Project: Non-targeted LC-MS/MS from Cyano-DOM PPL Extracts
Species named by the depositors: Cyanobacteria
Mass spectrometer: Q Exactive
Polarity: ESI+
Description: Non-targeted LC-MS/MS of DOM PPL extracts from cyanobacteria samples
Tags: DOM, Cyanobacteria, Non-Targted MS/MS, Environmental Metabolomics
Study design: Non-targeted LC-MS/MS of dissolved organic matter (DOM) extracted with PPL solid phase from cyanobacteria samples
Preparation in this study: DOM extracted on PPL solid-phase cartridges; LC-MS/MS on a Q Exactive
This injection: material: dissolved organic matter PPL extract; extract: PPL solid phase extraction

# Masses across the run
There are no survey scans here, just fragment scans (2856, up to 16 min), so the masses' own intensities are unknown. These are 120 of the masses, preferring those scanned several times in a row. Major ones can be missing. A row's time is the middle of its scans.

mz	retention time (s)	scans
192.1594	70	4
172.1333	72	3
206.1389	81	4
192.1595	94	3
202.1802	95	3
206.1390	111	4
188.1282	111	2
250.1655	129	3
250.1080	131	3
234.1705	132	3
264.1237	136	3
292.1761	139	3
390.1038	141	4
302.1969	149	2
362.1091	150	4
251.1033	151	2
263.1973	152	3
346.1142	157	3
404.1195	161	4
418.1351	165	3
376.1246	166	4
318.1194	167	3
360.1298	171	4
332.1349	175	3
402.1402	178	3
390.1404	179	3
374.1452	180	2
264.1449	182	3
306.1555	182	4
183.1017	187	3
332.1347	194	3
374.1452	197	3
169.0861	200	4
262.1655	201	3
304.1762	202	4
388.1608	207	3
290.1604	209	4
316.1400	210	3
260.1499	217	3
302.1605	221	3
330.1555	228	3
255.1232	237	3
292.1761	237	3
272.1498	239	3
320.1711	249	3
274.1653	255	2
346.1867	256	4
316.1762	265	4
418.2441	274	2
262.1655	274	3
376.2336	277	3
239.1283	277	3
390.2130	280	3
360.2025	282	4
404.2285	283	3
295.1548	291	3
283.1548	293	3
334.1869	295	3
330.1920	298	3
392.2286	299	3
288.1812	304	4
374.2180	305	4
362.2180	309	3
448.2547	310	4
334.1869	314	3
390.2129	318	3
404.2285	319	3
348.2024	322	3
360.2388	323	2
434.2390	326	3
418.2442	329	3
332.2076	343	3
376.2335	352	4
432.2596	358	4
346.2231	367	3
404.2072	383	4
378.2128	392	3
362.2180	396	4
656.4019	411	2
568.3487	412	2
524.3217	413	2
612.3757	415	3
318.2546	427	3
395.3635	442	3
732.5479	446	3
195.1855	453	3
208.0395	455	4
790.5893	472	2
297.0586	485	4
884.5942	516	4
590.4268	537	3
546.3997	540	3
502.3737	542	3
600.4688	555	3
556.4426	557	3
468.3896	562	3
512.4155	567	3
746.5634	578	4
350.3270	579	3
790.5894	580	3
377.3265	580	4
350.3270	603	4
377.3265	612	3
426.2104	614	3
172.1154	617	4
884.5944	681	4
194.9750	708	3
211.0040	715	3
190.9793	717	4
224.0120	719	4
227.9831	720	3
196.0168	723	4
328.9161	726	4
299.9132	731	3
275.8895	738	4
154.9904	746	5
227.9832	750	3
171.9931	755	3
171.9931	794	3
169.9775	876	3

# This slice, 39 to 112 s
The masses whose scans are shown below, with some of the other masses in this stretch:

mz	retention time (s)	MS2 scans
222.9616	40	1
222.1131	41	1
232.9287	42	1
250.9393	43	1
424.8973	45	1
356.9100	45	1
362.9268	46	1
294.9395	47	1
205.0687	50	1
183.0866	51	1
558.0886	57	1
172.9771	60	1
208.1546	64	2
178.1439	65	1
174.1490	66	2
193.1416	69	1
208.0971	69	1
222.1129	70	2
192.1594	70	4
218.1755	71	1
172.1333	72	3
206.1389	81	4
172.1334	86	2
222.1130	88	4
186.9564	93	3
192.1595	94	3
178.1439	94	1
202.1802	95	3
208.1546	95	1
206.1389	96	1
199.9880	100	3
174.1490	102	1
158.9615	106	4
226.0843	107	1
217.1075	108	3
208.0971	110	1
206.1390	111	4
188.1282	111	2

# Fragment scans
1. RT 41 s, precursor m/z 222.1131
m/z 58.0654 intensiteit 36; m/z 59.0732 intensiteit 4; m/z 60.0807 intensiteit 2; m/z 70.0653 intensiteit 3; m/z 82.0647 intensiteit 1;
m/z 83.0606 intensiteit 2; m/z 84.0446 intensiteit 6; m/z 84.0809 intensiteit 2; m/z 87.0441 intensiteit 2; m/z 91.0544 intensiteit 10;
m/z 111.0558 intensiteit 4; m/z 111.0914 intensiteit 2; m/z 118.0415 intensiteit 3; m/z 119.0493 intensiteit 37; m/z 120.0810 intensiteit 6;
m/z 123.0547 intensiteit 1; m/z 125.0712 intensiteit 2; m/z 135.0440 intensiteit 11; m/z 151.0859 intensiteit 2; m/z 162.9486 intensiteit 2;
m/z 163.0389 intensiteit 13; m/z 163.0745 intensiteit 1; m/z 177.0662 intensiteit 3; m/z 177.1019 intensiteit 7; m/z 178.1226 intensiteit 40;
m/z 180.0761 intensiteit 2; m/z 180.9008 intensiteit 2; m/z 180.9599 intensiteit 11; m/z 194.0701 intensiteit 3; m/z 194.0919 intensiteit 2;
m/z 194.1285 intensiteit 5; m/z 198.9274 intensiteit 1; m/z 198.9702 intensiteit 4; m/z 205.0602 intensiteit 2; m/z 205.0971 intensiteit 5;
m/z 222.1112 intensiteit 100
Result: Candidate ion formulas, none certain: C12H16NO3+, score 0.52. The first would be C12H15NO3 as [M+H]+. Under C12H16NO3+: assigned product ions: 178.1226 C11H16NO+, 163.0389 C9H7O3+, 135.0440 C8H7O2+, 120.0810 C8H10N+, 119.0493 C8H7O+, 91.0544 C7H7+, 87.0441 C4H7O2+, 84.0809 C5H10N+, 84.0446 C4H6NO+, 70.0653 C4H8N+, 60.0807 C3H10N+, 58.0654 C3H8N+. Neutral losses: CO2 to 178.1226, C3H9N to 163.0389.

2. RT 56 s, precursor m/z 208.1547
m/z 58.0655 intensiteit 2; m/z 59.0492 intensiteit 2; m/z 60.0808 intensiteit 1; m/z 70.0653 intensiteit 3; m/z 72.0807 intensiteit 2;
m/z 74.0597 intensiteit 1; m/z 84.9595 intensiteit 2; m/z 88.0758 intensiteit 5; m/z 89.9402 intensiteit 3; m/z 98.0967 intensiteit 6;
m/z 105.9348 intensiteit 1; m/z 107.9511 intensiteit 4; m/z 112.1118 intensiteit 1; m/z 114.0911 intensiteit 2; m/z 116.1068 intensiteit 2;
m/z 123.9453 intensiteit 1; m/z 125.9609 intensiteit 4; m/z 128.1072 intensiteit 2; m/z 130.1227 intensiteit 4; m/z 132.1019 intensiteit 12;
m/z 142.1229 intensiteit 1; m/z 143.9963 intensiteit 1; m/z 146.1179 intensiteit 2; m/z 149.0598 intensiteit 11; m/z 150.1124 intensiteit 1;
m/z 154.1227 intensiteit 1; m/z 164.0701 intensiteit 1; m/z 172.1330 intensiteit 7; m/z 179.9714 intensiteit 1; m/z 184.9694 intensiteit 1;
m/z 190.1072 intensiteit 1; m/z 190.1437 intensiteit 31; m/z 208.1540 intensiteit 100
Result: Ion C9H22NO4+, likely [M+H]+ of C9H21NO4; structure open. Estimated probability 0.99.
Chance of each structure for C9H21NO4 [M+H]+: 3-[bis(2-hydroxypropyl)amino]propane-1,2-diol, CC(O)CN(CC(C)O)CC(O)CO (in silico), p=16%; none of these, p=84%
Assigned peaks: 208.1540 C9H22NO4+ precursor; 190.1437 C9H20NO3+ (H2O lost); 172.1330 C9H18NO2+ (2 H2O lost); 150.1124 C6H16NO3+ (C3H6O lost); 146.1179 C7H16NO2+ (C2H6O2 lost); 132.1019 C6H14NO2+ (C3H8O2 lost); 130.1227 C7H16NO+ (C2H6O3 lost); 128.1072 C7H14NO+; 116.1068 C6H14NO+ (C3H8O3 lost); 114.0911 C6H12NO+; 98.0967 C6H12N+; 88.0758 C4H10NO+ (C5H12O3 lost); 72.0807 C4H10N+ (C5H12O4 lost); 70.0653 C4H8N+; 60.0808 C3H10N+ (C6H12O4 lost); 59.0492 C3H7O+ (C6H15NO3 lost); 58.0655 C3H8N+ (C6H14O4 lost)

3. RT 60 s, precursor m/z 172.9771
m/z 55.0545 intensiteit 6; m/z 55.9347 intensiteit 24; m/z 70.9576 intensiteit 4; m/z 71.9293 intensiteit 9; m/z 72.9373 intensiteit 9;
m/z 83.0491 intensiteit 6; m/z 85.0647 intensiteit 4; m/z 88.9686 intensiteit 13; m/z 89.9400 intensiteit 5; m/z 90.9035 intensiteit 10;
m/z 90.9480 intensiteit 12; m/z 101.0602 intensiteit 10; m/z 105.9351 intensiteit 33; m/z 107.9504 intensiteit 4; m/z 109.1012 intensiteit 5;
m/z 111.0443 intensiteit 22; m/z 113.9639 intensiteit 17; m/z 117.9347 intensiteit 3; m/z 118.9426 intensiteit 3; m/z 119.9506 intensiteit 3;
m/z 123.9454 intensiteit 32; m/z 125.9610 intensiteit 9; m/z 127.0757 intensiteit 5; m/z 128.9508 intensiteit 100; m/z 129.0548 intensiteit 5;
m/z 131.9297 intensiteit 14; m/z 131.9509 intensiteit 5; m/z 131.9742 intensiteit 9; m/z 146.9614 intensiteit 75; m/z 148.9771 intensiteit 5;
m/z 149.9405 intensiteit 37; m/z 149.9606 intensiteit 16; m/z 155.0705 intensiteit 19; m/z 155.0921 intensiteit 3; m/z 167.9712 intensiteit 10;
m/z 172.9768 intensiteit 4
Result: Reads as inorganic or metal-containing ion. Estimated probability 0.80.

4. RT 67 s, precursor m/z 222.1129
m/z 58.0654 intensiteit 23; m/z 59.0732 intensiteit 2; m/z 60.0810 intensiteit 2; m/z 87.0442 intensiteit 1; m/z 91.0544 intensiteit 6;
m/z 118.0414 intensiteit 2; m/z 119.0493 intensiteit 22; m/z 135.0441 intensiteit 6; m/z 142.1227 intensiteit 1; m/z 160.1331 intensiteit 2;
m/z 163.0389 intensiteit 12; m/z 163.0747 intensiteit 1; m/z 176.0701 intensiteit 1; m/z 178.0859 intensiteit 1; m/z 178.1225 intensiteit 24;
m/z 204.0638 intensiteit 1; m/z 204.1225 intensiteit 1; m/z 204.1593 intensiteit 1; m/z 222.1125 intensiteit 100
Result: The ion is C12H16NO3+. Estimated probability 1.00.
Chance of each structure for C12H16NO3 [M]+: C[N+](C)(C)CC(=O)c1ccc(C(=O)O)cc1 (in silico), p=9%; C[N+](C)(C)C(C(=O)O)C(=O)c1ccccc1 (in silico), p=7%; none of these, p=84%
Assigned peaks: 222.1125 C12H16NO3+ precursor; 178.1225 C11H16NO+ (CO2 lost); 176.0701 C10H10NO2+ (C2H6O lost); 163.0747 C10H11O2+ (C2H5NO lost); 163.0389 C9H7O3+ (C3H9N lost); 135.0441 C8H7O2+ (C4H9NO lost); 119.0493 C8H7O+ (C4H9NO2 lost); 91.0544 C7H7+ (C5H9NO3 lost); 87.0442 C4H7O2+ (C8H9NO lost); 60.0810 C3H10N+ (C9H6O3 lost); 58.0654 C3H8N+ (C9H8O3 lost)

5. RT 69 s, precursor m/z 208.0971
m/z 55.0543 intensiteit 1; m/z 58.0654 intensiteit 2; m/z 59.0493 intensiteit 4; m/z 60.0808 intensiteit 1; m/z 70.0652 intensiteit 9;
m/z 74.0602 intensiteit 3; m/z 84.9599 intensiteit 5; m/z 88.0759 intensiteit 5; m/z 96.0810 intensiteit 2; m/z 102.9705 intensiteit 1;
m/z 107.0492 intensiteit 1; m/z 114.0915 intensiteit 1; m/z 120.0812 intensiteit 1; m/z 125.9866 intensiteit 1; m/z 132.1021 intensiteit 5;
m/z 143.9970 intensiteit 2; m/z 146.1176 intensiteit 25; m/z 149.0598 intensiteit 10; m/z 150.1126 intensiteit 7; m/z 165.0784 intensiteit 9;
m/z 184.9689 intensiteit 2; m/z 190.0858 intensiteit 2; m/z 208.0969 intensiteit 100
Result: Ion C11H14NO3+, likely [M+H]+ of C11H13NO3; structure open.

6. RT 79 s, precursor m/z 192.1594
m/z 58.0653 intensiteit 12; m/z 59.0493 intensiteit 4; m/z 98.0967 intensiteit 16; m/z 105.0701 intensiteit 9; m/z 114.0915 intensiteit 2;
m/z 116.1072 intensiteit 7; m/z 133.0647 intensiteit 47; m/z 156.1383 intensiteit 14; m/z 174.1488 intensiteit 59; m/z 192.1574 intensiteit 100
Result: Neutral losses: H2O to 174.1488, 2 H2O to 156.1383. Small ions: 116.1072 C6H14NO+, 59.0493 C3H7O+, 58.0653 C3H8N+.

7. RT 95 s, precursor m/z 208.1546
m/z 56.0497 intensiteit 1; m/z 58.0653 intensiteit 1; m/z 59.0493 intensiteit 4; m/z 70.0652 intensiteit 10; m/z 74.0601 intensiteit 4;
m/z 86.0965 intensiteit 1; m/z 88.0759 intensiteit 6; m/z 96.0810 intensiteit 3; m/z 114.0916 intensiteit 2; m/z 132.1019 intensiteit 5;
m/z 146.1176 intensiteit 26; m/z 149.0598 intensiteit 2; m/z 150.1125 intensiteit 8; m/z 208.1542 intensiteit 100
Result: The ion is C9H22NO4+. Estimated probability 1.00.
Assigned peaks: 208.1542 C9H22NO4+ precursor; 150.1125 C6H16NO3+ (C3H6O lost); 146.1176 C7H16NO2+ (C2H6O2 lost); 132.1019 C6H14NO2+ (C3H8O2 lost); 114.0916 C6H12NO+; 96.0810 C6H10N+; 88.0759 C4H10NO+ (C5H12O3 lost); 86.0965 C5H12N+ (C4H10O4 lost); 74.0601 C3H8NO+ (C6H14O3 lost); 70.0652 C4H8N+; 59.0493 C3H7O+ (C6H15NO3 lost)

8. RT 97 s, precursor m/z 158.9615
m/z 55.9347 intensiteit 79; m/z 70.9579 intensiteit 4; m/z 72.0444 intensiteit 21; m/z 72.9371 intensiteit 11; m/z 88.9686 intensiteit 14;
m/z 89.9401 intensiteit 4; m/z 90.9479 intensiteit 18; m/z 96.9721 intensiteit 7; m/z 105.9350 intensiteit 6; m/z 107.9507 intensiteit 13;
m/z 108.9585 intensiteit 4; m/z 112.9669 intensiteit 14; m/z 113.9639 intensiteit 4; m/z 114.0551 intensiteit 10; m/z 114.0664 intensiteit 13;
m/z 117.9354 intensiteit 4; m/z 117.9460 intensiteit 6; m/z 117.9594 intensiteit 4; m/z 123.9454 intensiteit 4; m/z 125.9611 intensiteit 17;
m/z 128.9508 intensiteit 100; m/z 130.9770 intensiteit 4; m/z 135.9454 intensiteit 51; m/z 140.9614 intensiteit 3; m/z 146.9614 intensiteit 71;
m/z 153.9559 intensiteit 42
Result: Reads as salt cluster ion. Estimated probability 0.80.

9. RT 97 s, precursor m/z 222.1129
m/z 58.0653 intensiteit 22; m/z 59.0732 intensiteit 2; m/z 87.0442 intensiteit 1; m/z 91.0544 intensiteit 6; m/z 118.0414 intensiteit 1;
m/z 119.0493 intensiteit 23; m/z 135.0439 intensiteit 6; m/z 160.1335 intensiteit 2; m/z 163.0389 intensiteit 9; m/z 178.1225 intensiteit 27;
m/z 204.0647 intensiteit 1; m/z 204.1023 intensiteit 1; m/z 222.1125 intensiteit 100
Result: The ion is C12H16NO3+. Estimated probability 1.00.
Chance of each structure for C12H16NO3 [M]+: C[N+](C)(C)CC(=O)c1ccc(C(=O)O)cc1 (in silico), p=9%; C[N+](C)(C)C(C(=O)O)C(=O)c1ccccc1 (in silico), p=7%; none of these, p=84%
Assigned peaks: 222.1125 C12H16NO3+ precursor; 178.1225 C11H16NO+ (CO2 lost); 163.0389 C9H7O3+ (C3H9N lost); 135.0439 C8H7O2+ (C4H9NO lost); 119.0493 C8H7O+ (C4H9NO2 lost); 91.0544 C7H7+ (C5H9NO3 lost); 58.0653 C3H8N+ (C9H8O3 lost)

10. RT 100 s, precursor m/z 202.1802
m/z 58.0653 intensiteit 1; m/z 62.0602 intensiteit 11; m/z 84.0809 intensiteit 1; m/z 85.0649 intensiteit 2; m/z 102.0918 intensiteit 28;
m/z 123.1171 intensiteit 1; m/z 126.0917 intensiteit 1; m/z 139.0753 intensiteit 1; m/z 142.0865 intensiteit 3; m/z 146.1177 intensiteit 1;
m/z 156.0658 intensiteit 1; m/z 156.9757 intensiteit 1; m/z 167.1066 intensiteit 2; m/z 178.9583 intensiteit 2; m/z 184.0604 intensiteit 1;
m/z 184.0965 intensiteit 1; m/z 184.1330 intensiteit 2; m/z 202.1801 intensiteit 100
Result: [M+H]+ of C11H23NO2, probably 4-Hydroxy-1-(2-hydroxyethyl)-2,2,6,6-tetramethylpiperidine, CC1(C)CC(O)CC(C)(C)N1CCO. Estimated probability 0.74.
Chance of each structure for C11H23NO2 [M+H]+: 4-Hydroxy-1-(2-hydroxyethyl)-2,2,6,6-tetramethylpiperidine, CC1(C)CC(O)CC(C)(C)N1CCO, p=74%; 1-(2-hydroxyethyl)-2,2,5,6-tetramethylpiperidin-4-ol, CC1C(O)CC(C)(C)N(CCO)C1C, p=4%; 1-(2-hydroxyethyl)-2,2,5,5-tetramethylpiperidin-4-ol, CC1(C)CN(CCO)C(C)(C)CC1O, p=4%; none of these, p=18%
Assigned peaks: 202.1801 C11H24NO2+ precursor; 123.1171 C9H15+; 102.0918 C5H12NO+ (C6H12O lost); 85.0649 C5H9O+ (C6H15NO lost); 62.0602 C2H8NO+ (C9H16O lost); 58.0653 C3H8N+ (C8H16O2 lost)

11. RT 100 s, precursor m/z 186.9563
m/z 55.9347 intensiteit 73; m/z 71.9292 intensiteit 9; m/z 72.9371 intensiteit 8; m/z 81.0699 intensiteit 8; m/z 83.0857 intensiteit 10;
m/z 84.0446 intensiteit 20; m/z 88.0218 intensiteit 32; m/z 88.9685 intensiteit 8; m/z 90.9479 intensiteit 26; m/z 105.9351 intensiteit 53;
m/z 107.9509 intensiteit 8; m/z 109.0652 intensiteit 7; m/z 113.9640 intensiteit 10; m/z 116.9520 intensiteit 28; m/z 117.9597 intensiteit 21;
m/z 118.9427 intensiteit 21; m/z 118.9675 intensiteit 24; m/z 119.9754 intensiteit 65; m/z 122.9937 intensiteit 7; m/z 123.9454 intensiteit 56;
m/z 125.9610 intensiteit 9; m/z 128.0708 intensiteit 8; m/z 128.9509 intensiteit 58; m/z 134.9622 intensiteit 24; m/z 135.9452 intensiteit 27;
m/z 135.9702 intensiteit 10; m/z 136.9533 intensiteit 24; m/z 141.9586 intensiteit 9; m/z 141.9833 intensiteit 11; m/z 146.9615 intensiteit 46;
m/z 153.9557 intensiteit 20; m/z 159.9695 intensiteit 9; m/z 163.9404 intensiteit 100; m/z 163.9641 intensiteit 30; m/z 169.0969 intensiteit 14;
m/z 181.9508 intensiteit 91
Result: Reads as inorganic or metal-containing ion. Estimated probability 0.80.

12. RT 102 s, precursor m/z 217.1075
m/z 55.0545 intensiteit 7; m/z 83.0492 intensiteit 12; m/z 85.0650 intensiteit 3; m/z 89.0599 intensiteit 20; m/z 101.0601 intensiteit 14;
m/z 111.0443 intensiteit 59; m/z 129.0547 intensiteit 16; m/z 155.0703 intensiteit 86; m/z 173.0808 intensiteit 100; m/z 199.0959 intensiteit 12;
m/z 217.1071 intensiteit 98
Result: Tentatively Lactone G (AA-DEG), O=C1CCCCC(=O)OCCOCCO1 or a related isomer (C10H16O5, [M+H]+). Estimated probability 0.62.
Chance of each structure for C10H16O5 [M+H]+: Lactone G (AA-DEG), O=C1CCCCC(=O)OCCOCCO1, p=31%; none of these, p=69%
Assigned peaks: 217.1071 C10H17O5+ precursor; 199.0959 C10H15O4+ (H2O lost); 173.0808 C8H13O4+ (C2H4O lost); 155.0703 C8H11O3+ (C2H6O2 lost); 129.0547 C6H9O3+ (C4H8O2 lost); 111.0443 C6H7O2+ (C4H10O3 lost); 101.0601 C5H9O2+ (C5H8O3 lost); 89.0599 C4H9O2+ (C6H8O3 lost); 83.0492 C5H7O+ (C5H10O4 lost); 55.0545 C4H7+ (C6H10O5 lost)

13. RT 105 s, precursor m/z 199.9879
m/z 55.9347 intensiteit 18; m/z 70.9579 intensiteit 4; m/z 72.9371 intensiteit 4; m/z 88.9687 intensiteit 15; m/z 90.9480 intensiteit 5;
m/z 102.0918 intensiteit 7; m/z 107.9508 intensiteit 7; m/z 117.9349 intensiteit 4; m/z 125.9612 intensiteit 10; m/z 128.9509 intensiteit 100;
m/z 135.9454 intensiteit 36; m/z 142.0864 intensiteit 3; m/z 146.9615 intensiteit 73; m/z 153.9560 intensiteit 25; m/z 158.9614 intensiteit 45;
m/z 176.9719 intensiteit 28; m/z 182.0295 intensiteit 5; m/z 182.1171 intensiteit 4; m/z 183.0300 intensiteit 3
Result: Reads as inorganic or metal-containing ion. Estimated probability 0.80.

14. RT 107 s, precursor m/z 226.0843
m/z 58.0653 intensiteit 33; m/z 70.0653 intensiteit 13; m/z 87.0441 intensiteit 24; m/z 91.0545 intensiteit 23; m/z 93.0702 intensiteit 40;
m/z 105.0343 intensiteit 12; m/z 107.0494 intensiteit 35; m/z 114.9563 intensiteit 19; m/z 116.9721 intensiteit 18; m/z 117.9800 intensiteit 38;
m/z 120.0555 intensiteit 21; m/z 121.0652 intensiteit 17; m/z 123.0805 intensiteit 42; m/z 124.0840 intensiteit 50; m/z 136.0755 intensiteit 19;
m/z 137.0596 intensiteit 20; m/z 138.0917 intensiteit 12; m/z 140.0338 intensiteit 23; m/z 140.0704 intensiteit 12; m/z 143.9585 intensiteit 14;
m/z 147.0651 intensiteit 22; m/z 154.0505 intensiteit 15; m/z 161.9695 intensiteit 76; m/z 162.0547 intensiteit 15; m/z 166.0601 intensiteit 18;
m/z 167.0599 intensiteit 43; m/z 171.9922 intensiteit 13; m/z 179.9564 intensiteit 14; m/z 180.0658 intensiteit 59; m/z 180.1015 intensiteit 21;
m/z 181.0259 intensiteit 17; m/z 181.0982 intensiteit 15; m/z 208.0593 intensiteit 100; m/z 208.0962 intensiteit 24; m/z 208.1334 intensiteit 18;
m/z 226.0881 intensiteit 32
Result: The ion is C9H17KNO3+. This ion alone may not settle the call.

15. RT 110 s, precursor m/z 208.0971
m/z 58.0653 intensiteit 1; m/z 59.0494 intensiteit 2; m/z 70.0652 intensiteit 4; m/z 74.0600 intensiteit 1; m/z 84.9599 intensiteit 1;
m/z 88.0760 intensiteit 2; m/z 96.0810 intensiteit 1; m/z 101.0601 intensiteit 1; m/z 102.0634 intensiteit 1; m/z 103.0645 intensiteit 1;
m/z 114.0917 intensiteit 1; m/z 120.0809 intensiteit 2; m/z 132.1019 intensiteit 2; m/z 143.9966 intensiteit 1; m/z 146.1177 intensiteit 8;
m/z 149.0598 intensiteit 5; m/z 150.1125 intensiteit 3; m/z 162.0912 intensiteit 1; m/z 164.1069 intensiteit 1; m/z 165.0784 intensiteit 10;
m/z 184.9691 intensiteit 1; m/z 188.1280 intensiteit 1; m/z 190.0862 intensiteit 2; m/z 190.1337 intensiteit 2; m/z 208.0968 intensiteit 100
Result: Ion C11H14NO3+, likely [M+H]+ of C11H13NO3; structure open. Estimated probability 0.78.
Assigned peaks: 208.0968 C11H14NO3+ precursor; 190.0862 C11H12NO2+ (H2O lost); 165.0784 C9H11NO2+•; 164.1069 C10H14NO+ (CO2 lost); 162.0912 C10H12NO+ (CH2O2 lost); 149.0598 C9H9O2+ (C2H5NO lost); 120.0809 C8H10N+ (C3H4O3 lost); 101.0601 C5H9O2+ (C6H5NO lost); 96.0810 C6H10N+ (C5H4O3 lost); 88.0760 C4H10NO+ (C7H4O2 lost); 74.0600 C3H8NO+ (C8H6O2 lost); 70.0652 C4H8N+ (C7H6O3 lost); 59.0494 C3H7O+ (C8H7NO2 lost); 58.0653 C3H8N+ (C8H6O3 lost)

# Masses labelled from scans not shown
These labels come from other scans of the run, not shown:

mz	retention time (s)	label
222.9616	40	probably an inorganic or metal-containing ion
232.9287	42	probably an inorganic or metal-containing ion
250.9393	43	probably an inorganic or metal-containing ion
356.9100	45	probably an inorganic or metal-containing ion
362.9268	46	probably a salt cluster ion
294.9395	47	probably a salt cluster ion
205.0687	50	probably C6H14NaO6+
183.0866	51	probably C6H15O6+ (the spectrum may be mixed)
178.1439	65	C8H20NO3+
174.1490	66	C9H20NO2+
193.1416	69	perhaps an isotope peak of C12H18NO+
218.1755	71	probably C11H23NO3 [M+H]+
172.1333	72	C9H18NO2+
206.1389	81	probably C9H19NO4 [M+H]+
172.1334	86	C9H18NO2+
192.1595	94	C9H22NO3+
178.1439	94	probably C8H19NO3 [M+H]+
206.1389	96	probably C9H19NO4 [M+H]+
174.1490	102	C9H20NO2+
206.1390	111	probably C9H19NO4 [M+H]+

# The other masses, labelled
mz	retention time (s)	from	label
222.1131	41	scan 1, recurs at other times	unknown (perhaps background, or a peak's tail)
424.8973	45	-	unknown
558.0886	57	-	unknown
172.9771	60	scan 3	probably an inorganic or metal-containing ion
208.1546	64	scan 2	probably C9H21NO4 [M+H]+
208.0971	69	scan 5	probably C11H13NO3 [M+H]+
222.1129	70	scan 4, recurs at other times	C12H16NO3+ (perhaps background, or a peak's tail)
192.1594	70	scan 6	unknown
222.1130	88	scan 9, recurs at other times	C12H16NO3+ (perhaps background, or a peak's tail)
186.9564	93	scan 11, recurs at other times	probably an inorganic or metal-containing ion (perhaps background, or a peak's tail)
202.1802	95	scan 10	likely 4-Hydroxy-1-(2-hydroxyethyl)-2,2,6,6-tetramethylpiperidine, C11H23NO2 [M+H]+, usually a lab contaminant
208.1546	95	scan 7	C9H22NO4+
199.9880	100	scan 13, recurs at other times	probably an inorganic or metal-containing ion (perhaps background, or a peak's tail)
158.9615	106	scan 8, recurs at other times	probably a salt cluster ion (perhaps background, or a peak's tail)
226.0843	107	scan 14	probably C9H17KNO3+
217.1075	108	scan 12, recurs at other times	tentatively Lactone G (AA-DEG) or an isomer, C10H16O5 [M+H]+, usually a lab contaminant (perhaps background, or a peak's tail)
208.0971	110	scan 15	probably C11H13NO3 [M+H]+
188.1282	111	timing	probably [M+H-H2O]+ of the molecule that gives 206.1390 (C9H19NO4)

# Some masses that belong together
- At 111 s, 2 masses probably come from one molecule, C9H19NO4: 206.1390 [M+H]+ and 188.1282 [M+H-H2O]+.